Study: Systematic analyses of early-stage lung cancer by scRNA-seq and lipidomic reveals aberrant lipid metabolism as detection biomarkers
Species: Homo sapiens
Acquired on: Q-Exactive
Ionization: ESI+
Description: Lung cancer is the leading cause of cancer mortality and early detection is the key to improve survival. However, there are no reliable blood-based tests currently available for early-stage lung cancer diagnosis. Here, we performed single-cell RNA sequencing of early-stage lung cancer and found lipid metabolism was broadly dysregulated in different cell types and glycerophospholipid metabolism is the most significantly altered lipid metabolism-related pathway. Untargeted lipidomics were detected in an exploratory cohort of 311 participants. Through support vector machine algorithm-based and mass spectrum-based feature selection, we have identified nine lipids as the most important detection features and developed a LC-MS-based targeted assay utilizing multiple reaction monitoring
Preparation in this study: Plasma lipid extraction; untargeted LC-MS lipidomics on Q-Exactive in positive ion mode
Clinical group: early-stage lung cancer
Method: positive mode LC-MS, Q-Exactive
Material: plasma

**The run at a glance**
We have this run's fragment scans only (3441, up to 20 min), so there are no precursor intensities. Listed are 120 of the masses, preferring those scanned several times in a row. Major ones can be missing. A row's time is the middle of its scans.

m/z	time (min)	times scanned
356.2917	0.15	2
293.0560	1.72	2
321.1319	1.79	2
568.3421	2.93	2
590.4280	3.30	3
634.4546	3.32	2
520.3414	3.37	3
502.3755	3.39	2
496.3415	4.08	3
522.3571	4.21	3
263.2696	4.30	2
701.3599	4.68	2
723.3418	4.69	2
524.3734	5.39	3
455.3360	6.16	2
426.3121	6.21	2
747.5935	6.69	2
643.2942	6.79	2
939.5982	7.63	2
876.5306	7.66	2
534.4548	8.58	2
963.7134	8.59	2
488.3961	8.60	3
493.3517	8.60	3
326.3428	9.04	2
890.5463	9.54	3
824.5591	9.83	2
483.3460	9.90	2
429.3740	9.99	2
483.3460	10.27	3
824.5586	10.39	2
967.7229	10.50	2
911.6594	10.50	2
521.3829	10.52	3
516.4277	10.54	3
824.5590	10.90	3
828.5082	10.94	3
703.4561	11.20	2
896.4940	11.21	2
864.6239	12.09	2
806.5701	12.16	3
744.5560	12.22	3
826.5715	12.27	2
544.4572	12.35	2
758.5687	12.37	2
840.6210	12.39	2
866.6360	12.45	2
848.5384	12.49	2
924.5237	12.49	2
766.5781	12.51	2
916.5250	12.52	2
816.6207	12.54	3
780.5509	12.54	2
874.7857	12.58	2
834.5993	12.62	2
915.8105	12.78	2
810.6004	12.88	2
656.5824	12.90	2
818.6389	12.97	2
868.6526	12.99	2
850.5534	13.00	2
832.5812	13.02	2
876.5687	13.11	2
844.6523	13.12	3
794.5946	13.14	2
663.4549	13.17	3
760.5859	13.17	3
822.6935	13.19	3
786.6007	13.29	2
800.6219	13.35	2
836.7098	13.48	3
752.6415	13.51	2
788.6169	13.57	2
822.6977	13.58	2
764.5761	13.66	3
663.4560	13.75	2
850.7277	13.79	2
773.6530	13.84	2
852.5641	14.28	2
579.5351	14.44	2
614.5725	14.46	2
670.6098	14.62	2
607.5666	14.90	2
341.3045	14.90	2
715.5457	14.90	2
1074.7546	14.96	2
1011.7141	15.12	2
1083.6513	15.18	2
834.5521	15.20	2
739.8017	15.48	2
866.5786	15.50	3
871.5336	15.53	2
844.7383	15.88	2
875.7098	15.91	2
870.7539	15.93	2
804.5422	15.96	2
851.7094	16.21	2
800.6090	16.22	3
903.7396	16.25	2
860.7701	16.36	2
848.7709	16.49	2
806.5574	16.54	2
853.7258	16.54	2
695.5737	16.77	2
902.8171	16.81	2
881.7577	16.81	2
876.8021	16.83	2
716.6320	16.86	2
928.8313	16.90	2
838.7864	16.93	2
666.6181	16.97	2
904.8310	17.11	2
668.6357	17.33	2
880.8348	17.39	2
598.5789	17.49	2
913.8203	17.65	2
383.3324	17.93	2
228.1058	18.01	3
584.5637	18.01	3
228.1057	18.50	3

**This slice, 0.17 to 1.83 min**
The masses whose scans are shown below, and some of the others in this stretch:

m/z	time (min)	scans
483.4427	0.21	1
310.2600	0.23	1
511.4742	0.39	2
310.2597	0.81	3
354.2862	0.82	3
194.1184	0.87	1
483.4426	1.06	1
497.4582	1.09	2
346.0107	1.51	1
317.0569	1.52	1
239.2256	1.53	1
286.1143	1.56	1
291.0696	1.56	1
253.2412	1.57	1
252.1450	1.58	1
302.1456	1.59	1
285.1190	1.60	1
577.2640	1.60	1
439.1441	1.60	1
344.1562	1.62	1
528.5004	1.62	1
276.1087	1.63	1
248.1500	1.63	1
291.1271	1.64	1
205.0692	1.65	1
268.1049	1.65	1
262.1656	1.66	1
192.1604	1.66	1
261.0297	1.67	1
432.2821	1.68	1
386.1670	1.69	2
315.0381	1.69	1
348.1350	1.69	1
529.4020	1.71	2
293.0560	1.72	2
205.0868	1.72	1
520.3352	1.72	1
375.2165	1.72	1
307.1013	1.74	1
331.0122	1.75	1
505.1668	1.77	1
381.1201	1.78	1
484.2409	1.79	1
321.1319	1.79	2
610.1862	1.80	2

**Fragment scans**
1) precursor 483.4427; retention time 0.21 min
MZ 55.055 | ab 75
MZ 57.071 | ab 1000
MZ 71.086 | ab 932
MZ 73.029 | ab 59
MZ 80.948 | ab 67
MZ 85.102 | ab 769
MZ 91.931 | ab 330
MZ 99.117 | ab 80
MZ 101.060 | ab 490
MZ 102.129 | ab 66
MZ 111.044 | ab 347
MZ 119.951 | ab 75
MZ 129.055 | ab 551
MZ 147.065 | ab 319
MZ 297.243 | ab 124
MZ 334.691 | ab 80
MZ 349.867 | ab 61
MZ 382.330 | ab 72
C30H59O4+; most likely C30H58O4 as [M+H]+. No structure assigned. Confidence 0.97. Likely class: Fatty Acyls.
Chance of each structure for C30H58O4 [M+H]+:
- bis(10-methylundecyl) hexanedioate, CC(C)CCCCCCCCCOC(=O)CCCCC(=O)OCCCCCCCCCC(C)C 0.24
- didodecyl hexanedioate, CCCCCCCCCCCCOC(=O)CCCCC(=O)OCCCCCCCCCCCC 0.09
- bis(2-ethyldecyl) hexanedioate, CCCCCCCCC(CC)COC(=O)CCCCC(=O)OCC(CC)CCCCCCCC 0.05
- bis(2-butyloctyl) hexanedioate, CCCCCCC(CCCC)COC(=O)CCCCC(=O)OCC(CCCC)CCCCCC 0.04
- something else 0.58
Peaks:
- m/z 55.055 C4H7+
- m/z 57.071 C4H9+
- m/z 71.086 C5H11+
- m/z 73.029 C3H5O2+
- m/z 85.102 C6H13+
- m/z 99.117 C7H15+
- m/z 101.060 C5H9O2+
- m/z 111.044 C6H7O2+
- m/z 129.055 C6H9O3+
- m/z 147.065 C6H11O4+
- m/z 297.243 C18H33O3+

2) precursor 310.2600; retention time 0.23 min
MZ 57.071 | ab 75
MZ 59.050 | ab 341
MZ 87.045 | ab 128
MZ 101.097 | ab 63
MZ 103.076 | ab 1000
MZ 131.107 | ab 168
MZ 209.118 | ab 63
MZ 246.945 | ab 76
C15H36NO5+; most likely C15H32O5 as [M+NH4]+. No structure assigned. Confidence 0.97. Likely class: Organooxygen compounds.
Chance of each structure for C15H32O5 [M+NH4]+:
- CCCCOCCOCCOCOCCOCCCC (in silico) 0.19
- something else 0.81
Peaks:
- m/z 57.071 C4H9+
- m/z 59.050 C3H7O+
- m/z 87.045 C4H7O2+
- m/z 101.097 C6H13O+
- m/z 103.076 C5H11O2+
- m/z 131.107 C7H15O2+

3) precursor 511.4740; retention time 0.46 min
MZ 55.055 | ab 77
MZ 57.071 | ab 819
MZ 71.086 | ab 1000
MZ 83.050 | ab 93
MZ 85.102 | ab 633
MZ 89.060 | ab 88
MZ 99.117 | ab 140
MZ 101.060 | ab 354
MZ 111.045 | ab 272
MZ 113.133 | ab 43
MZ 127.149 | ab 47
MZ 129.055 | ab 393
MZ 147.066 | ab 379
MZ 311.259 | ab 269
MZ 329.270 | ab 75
The ion is C32H63O4+. Confidence 0.99. Likely class: Fatty Acyls.
Peaks:
- m/z 55.055 C4H7+
- m/z 57.071 C4H9+
- m/z 71.086 C5H11+
- m/z 83.050 C5H7O+
- m/z 85.102 C6H13+
- m/z 99.117 C7H15+
- m/z 101.060 C5H9O2+
- m/z 111.045 C6H7O2+
- m/z 113.133 C8H17+
- m/z 127.149 C9H19+
- m/z 129.055 C6H9O3+
- m/z 147.066 C6H11O4+
- m/z 311.259 C19H35O3+
- m/z 329.270 C19H37O4+

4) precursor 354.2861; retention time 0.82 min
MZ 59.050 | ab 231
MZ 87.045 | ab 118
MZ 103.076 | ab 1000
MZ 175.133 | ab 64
C17H40NO6+; most likely C17H36O6 as [M+NH4]+. No structure assigned. Confidence 0.95. Likely class: Organooxygen compounds.
Chance of each structure for C17H36O6 [M+NH4]+:
- CCCCOCCOCCOCOCCOCCOCCCC 0.42
- something else 0.58
Peaks:
- m/z 59.050 C3H7O+
- m/z 87.045 C4H7O2+
- m/z 103.076 C5H11O2+
- m/z 175.133 C9H19O3+

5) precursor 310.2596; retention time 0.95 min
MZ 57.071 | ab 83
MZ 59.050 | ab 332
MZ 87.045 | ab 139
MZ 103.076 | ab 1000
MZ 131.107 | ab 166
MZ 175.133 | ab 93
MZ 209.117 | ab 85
C15H36NO5+; most likely C15H32O5 as [M+NH4]+. No structure assigned. Confidence 0.97. Likely class: Organooxygen compounds.
Chance of each structure for C15H32O5 [M+NH4]+:
- CCCCOCCOCCOCOCCOCCCC (in silico) 0.19
- something else 0.81
Peaks:
- m/z 57.071 C4H9+
- m/z 59.050 C3H7O+
- m/z 87.045 C4H7O2+
- m/z 103.076 C5H11O2+
- m/z 131.107 C7H15O2+

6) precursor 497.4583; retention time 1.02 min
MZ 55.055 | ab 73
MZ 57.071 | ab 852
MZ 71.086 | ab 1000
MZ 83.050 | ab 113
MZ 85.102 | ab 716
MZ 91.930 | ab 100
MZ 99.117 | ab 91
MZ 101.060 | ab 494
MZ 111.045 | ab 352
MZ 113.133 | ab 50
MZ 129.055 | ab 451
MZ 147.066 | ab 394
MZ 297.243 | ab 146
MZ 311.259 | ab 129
The ion is C31H61O4+. Confidence 0.99. Likely class: Fatty Acyls.
Peaks:
- m/z 55.055 C4H7+
- m/z 57.071 C4H9+
- m/z 71.086 C5H11+
- m/z 83.050 C5H7O+
- m/z 85.102 C6H13+
- m/z 99.117 C7H15+
- m/z 101.060 C5H9O2+
- m/z 111.045 C6H7O2+
- m/z 113.133 C8H17+
- m/z 129.055 C6H9O3+
- m/z 147.066 C6H11O4+
- m/z 297.243 C18H33O3+
- m/z 311.259 C19H35O3+

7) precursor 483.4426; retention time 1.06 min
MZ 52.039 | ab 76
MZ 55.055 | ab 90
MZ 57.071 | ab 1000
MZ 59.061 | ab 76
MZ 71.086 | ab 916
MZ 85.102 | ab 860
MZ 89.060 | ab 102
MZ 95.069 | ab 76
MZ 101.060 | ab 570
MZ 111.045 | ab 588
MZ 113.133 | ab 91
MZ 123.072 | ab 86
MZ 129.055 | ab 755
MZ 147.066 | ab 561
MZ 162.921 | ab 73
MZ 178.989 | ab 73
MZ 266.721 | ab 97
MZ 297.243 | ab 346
C30H59O4+; most likely C30H58O4 as [M+H]+. No structure assigned. Confidence 0.97. Likely class: Fatty Acyls.
Chance of each structure for C30H58O4 [M+H]+:
- bis(10-methylundecyl) hexanedioate, CC(C)CCCCCCCCCOC(=O)CCCCC(=O)OCCCCCCCCCC(C)C 0.24
- didodecyl hexanedioate, CCCCCCCCCCCCOC(=O)CCCCC(=O)OCCCCCCCCCCCC 0.09
- bis(2-ethyldecyl) hexanedioate, CCCCCCCCC(CC)COC(=O)CCCCC(=O)OCC(CC)CCCCCCCC 0.05
- bis(2-butyloctyl) hexanedioate, CCCCCCC(CCCC)COC(=O)CCCCC(=O)OCC(CCCC)CCCCCC 0.04
- something else 0.58
Peaks:
- m/z 55.055 C4H7+
- m/z 57.071 C4H9+
- m/z 71.086 C5H11+
- m/z 85.102 C6H13+
- m/z 101.060 C5H9O2+
- m/z 111.045 C6H7O2+
- m/z 113.133 C8H17+
- m/z 129.055 C6H9O3+
- m/z 147.066 C6H11O4+
- m/z 297.243 C18H33O3+

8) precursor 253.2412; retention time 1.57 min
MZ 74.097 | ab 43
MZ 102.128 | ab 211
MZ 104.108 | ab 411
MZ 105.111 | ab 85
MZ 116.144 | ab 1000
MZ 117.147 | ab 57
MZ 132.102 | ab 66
Low-mass fragments fit 116.144 C7H18N+, 102.128 C6H16N+.

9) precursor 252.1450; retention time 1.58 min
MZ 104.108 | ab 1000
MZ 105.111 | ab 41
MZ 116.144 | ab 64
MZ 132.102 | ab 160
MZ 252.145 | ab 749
C10H22NO6+; most likely C10H22NO6 as [M]+. No structure assigned. Confidence 0.79.
Chance of each structure for C10H22NO6 [M]+:
- C[N+](C)(C)CCOC(=O)C(O)C(O)C(O)CO (in silico) 0.20
- something else 0.80
Peaks:
- m/z 104.108 C5H14NO+
- m/z 116.144 C7H18N+
- m/z 132.102 C6H14NO2+
- m/z 252.145 C10H22NO6+ (precursor)

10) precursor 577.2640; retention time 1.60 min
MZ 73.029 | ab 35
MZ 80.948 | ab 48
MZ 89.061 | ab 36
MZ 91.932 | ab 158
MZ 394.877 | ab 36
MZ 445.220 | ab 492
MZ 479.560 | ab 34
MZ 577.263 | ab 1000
Mass differences fit C5H8O4 to 445.220. Low-mass fragments fit 89.061 C4H9O2+, 73.029 C3H5O2+.

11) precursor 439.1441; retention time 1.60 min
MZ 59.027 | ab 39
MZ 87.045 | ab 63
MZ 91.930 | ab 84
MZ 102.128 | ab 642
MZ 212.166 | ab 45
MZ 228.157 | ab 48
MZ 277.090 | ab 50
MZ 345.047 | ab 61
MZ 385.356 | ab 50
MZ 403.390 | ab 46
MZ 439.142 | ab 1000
Low-mass fragments fit 102.128 C6H16N+, 87.045 C4H7O2+. Ranked ion formulas (unconfirmed): C22H23N4O4S+, score 0.09.

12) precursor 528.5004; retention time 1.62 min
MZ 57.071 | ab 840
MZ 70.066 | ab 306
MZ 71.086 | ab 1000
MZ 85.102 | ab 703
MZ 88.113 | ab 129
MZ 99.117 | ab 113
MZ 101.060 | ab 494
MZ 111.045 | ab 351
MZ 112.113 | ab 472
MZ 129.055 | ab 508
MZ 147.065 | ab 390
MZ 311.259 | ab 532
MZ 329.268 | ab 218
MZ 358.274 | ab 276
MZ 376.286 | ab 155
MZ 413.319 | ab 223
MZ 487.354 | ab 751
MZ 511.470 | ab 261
The ion is C32H66NO4+. Confidence 1.00. Likely class: Fatty Acyls.
Peaks:
- m/z 57.071 C4H9+
- m/z 71.086 C5H11+
- m/z 85.102 C6H13+
- m/z 99.117 C7H15+
- m/z 101.060 C5H9O2+
- m/z 111.045 C6H7O2+
- m/z 129.055 C6H9O3+
- m/z 147.065 C6H11O4+
- m/z 329.268 C19H37O4+
- m/z 511.470 C32H63O4+ (NH3 lost)

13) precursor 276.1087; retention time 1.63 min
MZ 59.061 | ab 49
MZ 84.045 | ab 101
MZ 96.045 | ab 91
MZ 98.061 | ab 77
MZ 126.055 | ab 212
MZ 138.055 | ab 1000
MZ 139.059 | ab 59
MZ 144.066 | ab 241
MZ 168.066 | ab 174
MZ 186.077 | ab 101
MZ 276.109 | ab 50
[M+H-H2O]+ of C11H19NO8, probably N-Acetylmuramic Acid, CC(=O)NC1C(O)OC(CO)C(O)C1OC(C)C(=O)O. Confidence 0.77. Likely class: Organooxygen compounds.
Chance of each structure:
- N-Acetylmuramic Acid, CC(=O)NC1C(O)OC(CO)C(O)C1OC(C)C(=O)O as [M+H-H2O]+ 0.77
- CC(O)=NC1C2OCC(O2)C(O)C1OC(C)C(=O)O as [M+H]+ 0.13
- something else 0.10
Peaks:
- m/z 84.045 C4H6NO+
- m/z 96.045 C5H6NO+
- m/z 98.061 C5H8NO+
- m/z 126.055 C6H8NO2+
- m/z 138.055 C7H8NO2+
- m/z 144.066 C6H10NO3+
- m/z 168.066 C8H10NO3+
- m/z 186.077 C8H12NO4+ (C3H6O3 lost)
- m/z 276.109 C11H18NO7+ (precursor)

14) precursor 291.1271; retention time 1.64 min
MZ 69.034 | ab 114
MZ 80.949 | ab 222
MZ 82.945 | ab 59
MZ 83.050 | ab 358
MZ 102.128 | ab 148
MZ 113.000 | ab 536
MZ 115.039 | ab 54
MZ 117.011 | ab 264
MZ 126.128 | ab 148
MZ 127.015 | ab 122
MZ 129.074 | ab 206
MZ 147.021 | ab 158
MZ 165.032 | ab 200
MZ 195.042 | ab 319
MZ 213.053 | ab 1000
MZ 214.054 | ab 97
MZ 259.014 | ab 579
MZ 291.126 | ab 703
Mass differences fit C6H10O5 to 129.074. Low-mass fragments fit 126.128 C8H16N+.

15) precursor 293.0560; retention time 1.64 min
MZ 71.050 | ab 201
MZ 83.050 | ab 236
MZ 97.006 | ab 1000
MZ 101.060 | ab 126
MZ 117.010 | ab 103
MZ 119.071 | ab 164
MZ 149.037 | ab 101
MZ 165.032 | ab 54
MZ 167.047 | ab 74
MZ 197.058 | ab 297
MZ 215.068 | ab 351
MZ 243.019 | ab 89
C7H19O8P2+; most likely C7H18O8P2 as [M+H]+. No structure assigned. Confidence 0.89. Likely class: Organic phosphonic acids and derivatives. This scan alone may not settle the call.
Chance of each structure for C7H18O8P2 [M+H]+:
- CP(=O)(O)OCC(CO)(CO)COP(C)(=O)O 0.37
- something else 0.63
Peaks:
- m/z 71.050 C4H7O+
- m/z 83.050 C5H7O+
- m/z 97.006 CH6O3P+
- m/z 101.060 C5H9O2+
- m/z 119.071 C5H11O3+
- m/z 149.037 C5H10O3P+
- m/z 165.032 C5H10O4P+
- m/z 167.047 C5H12O4P+
- m/z 197.058 C6H14O5P+ (CH5O3P lost)
- m/z 243.019 C6H13O6P2+

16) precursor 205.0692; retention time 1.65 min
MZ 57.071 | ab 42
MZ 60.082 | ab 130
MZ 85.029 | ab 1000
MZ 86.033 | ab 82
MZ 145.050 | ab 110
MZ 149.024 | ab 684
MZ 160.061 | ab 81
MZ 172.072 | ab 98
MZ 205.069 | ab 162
[M+Na]+ of C6H14O6; probably Mannitol, OCC(O)C(O)C(O)C(O)CO or a near isomer. Confidence 0.90. Likely class: Organooxygen compounds.
Peaks:
- m/z 57.071 C4H9+
- m/z 85.029 C4H5O2+
- m/z 145.050 C6H9O4+
- m/z 205.069 C6H14NaO6+ (precursor)

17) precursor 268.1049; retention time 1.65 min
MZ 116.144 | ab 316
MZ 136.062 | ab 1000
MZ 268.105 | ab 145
[M+H]+ of C10H13N5O4; best candidate, uncertain: Adenosine, Nc1ncnc2c1ncn2C1OC(CO)C(O)C1O. Confidence 0.56.
Chance of each structure for C10H13N5O4 [M+H]+:
- Adenosine, Nc1ncnc2c1ncn2C1OC(CO)C(O)C1O 0.56
- something else 0.44
Peaks:
- m/z 136.062 C5H6N5+
- m/z 268.105 C10H14N5O4+ (precursor)

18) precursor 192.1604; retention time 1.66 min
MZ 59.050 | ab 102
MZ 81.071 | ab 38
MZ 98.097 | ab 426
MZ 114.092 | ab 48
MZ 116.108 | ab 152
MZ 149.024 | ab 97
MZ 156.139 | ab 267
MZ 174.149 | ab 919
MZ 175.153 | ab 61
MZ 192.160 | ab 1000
Neutral formula C9H21NO3 ([M+H]+); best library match Triisopropanolamine, SMILES CC(O)CN(CC(C)O)CC(C)O.
Peaks:
- m/z 59.050 C3H7O+
- m/z 81.071 C6H9+
- m/z 98.097 C6H12N+
- m/z 114.092 C6H12NO+
- m/z 116.108 C6H14NO+ (C3H8O2 lost)
- m/z 156.139 C9H18NO+ (2 H2O lost)
- m/z 174.149 C9H20NO2+ (H2O lost)
- m/z 192.160 C9H22NO3+ (precursor)

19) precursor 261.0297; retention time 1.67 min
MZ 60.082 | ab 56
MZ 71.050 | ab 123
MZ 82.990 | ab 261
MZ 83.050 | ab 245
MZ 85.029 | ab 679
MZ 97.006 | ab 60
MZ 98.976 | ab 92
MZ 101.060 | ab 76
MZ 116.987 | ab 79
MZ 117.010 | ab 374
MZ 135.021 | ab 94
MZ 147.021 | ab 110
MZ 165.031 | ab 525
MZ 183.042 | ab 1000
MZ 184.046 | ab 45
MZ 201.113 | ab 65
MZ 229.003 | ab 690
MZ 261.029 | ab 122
Likely calcium adduct ion: CaC8H13O7+. Confidence 0.67.

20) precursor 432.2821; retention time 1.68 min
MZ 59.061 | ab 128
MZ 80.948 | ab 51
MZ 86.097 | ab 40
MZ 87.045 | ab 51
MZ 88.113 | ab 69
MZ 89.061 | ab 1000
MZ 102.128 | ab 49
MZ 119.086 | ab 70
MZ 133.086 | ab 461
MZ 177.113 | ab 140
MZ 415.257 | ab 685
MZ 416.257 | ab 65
[M+NH4]+ of C18H38O10, probably Nonaethylene glycol, OCCOCCOCCOCCOCCOCCOCCOCCOCCO. Confidence 0.85. Likely class: Organooxygen compounds.
Chance of each structure for C18H38O10 [M+NH4]+:
- Nonaethylene glycol, OCCOCCOCCOCCOCCOCCOCCOCCOCCO 0.85
- something else 0.15
Peaks:
- m/z 87.045 C4H7O2+
- m/z 89.061 C4H9O2+ (piece *CCOCCO)
- m/z 119.086 C9H11+
- m/z 133.086 C6H13O3+ (piece *CCOCCOCCO)
- m/z 177.113 C8H17O4+ (piece *CCOCCOCCOCCO)
- m/z 415.257 C18H39O10+ (NH3 lost)

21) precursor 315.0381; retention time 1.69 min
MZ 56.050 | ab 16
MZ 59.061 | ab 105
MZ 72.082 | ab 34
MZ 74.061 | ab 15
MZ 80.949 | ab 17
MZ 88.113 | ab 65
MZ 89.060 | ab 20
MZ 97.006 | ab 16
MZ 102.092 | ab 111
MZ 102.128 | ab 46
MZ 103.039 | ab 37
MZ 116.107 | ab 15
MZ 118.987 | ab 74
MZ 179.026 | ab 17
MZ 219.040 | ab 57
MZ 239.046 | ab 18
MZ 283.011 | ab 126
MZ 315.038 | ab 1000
Elutes with scan 15, and the two masses fit one molecule, C7H18O8P2, as [M+H]+ there and [M+Na]+ here. That would make the ion C7H18NaO8P2+.

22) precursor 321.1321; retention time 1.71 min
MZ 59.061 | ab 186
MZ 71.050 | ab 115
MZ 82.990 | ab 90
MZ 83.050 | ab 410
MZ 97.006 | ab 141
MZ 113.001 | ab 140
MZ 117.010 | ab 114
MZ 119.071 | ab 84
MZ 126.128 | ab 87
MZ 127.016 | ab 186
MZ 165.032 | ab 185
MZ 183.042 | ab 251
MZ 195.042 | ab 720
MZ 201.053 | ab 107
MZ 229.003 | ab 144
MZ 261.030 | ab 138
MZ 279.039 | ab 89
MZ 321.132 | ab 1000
Low-mass fragments fit 126.128 C8H16N+, 119.071 C5H11O3+, 59.061 C2H7N2+.

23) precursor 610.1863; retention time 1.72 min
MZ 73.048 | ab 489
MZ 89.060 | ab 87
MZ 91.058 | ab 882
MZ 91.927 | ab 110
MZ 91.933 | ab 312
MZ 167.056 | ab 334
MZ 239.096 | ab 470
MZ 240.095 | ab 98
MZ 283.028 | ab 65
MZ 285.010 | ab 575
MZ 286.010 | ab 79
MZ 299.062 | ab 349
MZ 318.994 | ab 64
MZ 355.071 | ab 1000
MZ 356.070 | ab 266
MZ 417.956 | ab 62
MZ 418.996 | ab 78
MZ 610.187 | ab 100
Likely siloxane background ion. Confidence 0.95.

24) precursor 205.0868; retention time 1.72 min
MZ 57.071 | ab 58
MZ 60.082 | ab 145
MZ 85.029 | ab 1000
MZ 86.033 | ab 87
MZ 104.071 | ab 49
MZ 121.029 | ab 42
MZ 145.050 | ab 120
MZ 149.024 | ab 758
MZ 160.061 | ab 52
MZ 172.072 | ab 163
Tentative composition C12H13O3+. Confidence 0.52.
Chance of each structure for C12H14O4 [M+H-H2O]+:
- Monobutyl phthalate, CCCCOC(=O)c1ccccc1C(=O)O 0.15
- something else 0.85
Peaks:
- m/z 57.071 C4H9+
- m/z 85.029 C4H5O2+
- m/z 121.029 C7H5O2+ (C5H8O lost)
- m/z 149.024 C8H5O3+ (C4H8 lost)

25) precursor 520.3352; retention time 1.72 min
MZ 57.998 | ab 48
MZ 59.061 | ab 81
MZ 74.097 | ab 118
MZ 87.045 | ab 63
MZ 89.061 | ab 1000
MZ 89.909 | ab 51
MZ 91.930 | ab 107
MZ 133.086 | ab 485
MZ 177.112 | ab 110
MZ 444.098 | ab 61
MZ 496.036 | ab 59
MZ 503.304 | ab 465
C22H46O12, seen as [M+NH4]+; assigned to undecaethylene glycol, OCCOCCOCCOCCOCCOCCOCCOCCOCCOCCOCCO. Confidence 0.92. Likely class: Organooxygen compounds.
Chance of each structure for C22H46O12 [M+NH4]+:
- undecaethylene glycol, OCCOCCOCCOCCOCCOCCOCCOCCOCCOCCOCCO 0.92
- something else 0.08
Peaks:
- m/z 87.045 C4H7O2+
- m/z 89.061 C4H9O2+ (piece *CCOCCO)
- m/z 133.086 C6H13O3+ (piece *CCOCCOCCO)
- m/z 177.112 C8H17O4+ (piece *CCOCCOCCOCCO)

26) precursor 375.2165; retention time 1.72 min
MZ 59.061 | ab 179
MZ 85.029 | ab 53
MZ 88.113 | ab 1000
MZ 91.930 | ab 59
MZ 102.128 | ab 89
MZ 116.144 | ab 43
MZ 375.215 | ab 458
The ion is C22H31O5+. This scan alone may not settle the call. Much of the strong signal is not assigned to this ion.

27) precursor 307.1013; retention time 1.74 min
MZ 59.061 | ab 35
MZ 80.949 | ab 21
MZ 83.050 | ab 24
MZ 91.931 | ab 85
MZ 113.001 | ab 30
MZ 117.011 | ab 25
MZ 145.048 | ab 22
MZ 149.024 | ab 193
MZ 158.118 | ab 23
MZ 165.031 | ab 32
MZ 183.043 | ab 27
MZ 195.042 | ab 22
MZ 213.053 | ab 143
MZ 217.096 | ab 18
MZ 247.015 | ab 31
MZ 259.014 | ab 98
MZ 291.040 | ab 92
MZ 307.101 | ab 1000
Tentative composition C10H20NaO9+. Another ion of the same compound would help confirm this.

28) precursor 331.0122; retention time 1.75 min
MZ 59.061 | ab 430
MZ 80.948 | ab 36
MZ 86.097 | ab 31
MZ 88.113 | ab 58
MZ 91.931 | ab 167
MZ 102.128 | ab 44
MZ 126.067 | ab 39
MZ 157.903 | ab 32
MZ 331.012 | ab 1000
Appears at about the same time as scan 15, and together they fit one molecule, C7H18O8P2, as [M+H]+ there and [M+K]+ here. So this ion is probably C7H18KO8P2+.

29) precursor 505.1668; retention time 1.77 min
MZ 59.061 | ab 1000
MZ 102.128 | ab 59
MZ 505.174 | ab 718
Tentative composition C20H34KO12+. Another ion of the same compound would help confirm this. Much of the strong signal is not assigned to this ion.

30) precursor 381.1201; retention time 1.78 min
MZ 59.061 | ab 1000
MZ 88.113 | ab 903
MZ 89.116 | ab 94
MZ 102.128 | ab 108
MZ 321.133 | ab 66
Low-mass fragments fit 102.128 C6H16N+, 88.113 C5H14N+, 59.061 C2H7N2+.

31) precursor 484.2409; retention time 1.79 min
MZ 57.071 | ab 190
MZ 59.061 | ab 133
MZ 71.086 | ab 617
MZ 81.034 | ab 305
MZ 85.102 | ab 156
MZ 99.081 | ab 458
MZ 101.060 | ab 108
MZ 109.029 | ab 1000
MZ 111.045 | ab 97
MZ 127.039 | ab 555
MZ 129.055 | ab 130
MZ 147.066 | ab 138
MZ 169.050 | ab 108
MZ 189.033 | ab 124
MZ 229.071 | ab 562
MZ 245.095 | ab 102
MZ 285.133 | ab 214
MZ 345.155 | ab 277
Tentatively CCCCCC(=O)OC1C(O)C(OCC(O)C(O)CO)OC(COC(C)=O)C1OC(C)=O or a related isomer (C20H34O12, [M+NH4]+). Confidence 0.52. Likely class: Saccharolipids.
Chance of each structure for C20H34O12 [M+NH4]+:
- CCCCCC(=O)OC1C(O)C(OCC(O)C(O)CO)OC(COC(C)=O)C1OC(C)=O 0.07
- CCCCCC(=O)OC1C(O)C(COC(C)=O)OC(OCC(O)C(O)CO)C1OC(C)=O (in silico) 0.04
- CCCCCC(=O)OC1C(OCC(O)C(O)CO)OC(COC(C)=O)C(O)C1OC(C)=O 0.04
- something else 0.85
Peaks:
- m/z 57.071 C4H9+
- m/z 71.086 C5H11+
- m/z 81.034 C5H5O+
- m/z 85.102 C6H13+
- m/z 99.081 C6H11O+
- m/z 101.060 C5H9O2+
- m/z 109.029 C6H5O2+
- m/z 111.045 C6H7O2+
- m/z 127.039 C6H7O3+
- m/z 129.055 C6H9O3+
- m/z 147.066 C6H11O4+
- m/z 169.050 C8H9O4+
- m/z 229.071 C10H13O6+

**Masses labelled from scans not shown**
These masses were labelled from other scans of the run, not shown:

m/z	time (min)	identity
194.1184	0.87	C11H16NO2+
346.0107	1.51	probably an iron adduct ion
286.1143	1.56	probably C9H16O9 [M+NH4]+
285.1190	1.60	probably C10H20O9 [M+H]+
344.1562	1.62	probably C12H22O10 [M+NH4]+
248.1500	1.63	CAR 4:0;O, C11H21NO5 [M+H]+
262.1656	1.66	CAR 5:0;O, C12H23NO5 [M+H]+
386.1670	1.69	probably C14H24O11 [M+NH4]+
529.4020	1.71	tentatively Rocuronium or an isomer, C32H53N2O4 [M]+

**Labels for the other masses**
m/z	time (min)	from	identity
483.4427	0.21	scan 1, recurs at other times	probably C30H58O4 [M+H]+ (perhaps background, or a peak's tail)
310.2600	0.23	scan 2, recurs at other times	probably C15H32O5 [M+NH4]+ (perhaps background, or a peak's tail)
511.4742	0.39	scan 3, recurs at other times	C32H63O4+ (perhaps background, or a peak's tail)
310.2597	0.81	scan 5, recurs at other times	probably C15H32O5 [M+NH4]+ (perhaps background, or a peak's tail)
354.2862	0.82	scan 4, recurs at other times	probably C17H36O6 [M+NH4]+ (perhaps background, or a peak's tail)
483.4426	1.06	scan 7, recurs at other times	probably C30H58O4 [M+H]+ (perhaps background, or a peak's tail)
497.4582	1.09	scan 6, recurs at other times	C31H61O4+ (perhaps background, or a peak's tail)
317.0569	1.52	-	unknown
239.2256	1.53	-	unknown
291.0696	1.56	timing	probably [M+Na]+ of the molecule that gives 286.1143 (C9H16O9)
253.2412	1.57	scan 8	unknown
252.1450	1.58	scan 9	probably C10H22NO6 [M]+
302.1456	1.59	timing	probably [M+NH4]+ of the molecule that gives 285.1190 (C10H20O9)
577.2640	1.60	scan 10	unknown
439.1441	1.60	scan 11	unknown
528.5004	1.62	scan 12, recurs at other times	C32H66NO4+ (perhaps background, or a peak's tail)
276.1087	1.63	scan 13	likely N-Acetylmuramic Acid, C11H19NO8 [M+H-H2O]+
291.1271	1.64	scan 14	unknown
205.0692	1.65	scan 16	likely Mannitol or an isomer, C6H14O6 [M+Na]+
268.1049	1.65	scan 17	tentatively Adenosine, C10H13N5O4 [M+H]+
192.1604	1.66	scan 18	putatively Triisopropanolamine, C9H21NO3 [M+H]+, usually a lab contaminant
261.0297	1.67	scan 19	probably a calcium adduct ion
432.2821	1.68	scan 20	likely Nonaethylene glycol, C18H38O10 [M+NH4]+, usually a lab contaminant
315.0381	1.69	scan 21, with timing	probably [M+Na]+ of the molecule that gives 293.0560 (C7H18O8P2)
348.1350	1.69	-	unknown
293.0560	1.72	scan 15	probably C7H18O8P2 [M+H]+
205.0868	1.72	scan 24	tentatively C12H13O3+
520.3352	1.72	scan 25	undecaethylene glycol, C22H46O12 [M+NH4]+, usually a lab contaminant
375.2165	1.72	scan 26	probably C22H31O5+ (the spectrum may be mixed)
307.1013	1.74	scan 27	tentatively C10H20NaO9+
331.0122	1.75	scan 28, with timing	probably [M+K]+ of the molecule that gives 293.0560 (C7H18O8P2)
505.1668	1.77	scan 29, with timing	probably [M+K]+ of the molecule that gives 484.2409 (C20H34O12)
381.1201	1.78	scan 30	unknown
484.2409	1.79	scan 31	tentatively CCCCCC(=O)OC1C(O)C(OCC(O)C(O)CO)OC(COC(C)=O)C1OC(C)=O or an isomer, C20H34O12 [M+NH4]+
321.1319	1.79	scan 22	unknown
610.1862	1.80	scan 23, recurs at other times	probably a siloxane background ion (perhaps background, or a peak's tail)

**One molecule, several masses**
- At 1.56 min, 2 masses probably come from one molecule, C9H16O9: 286.1143 [M+NH4]+ and 291.0696 [M+Na]+.
- At 1.60 min, 2 masses probably come from one molecule, C10H20O9: 285.1190 [M+H]+ and 302.1456 [M+NH4]+.
- At 1.72 min, 3 masses probably come from one molecule, C7H18O8P2: 293.0560 [M+H]+, 315.0381 [M+Na]+ and 331.0122 [M+K]+.
- At 1.79 min, 2 masses probably come from one molecule, tentatively CCCCCC(=O)OC1C(O)C(OCC(O)C(O)CO)OC(COC(C)=O)C1OC(C)=O or an isomer (C20H34O12): 484.2409 [M+NH4]+ and 505.1668 [M+K]+.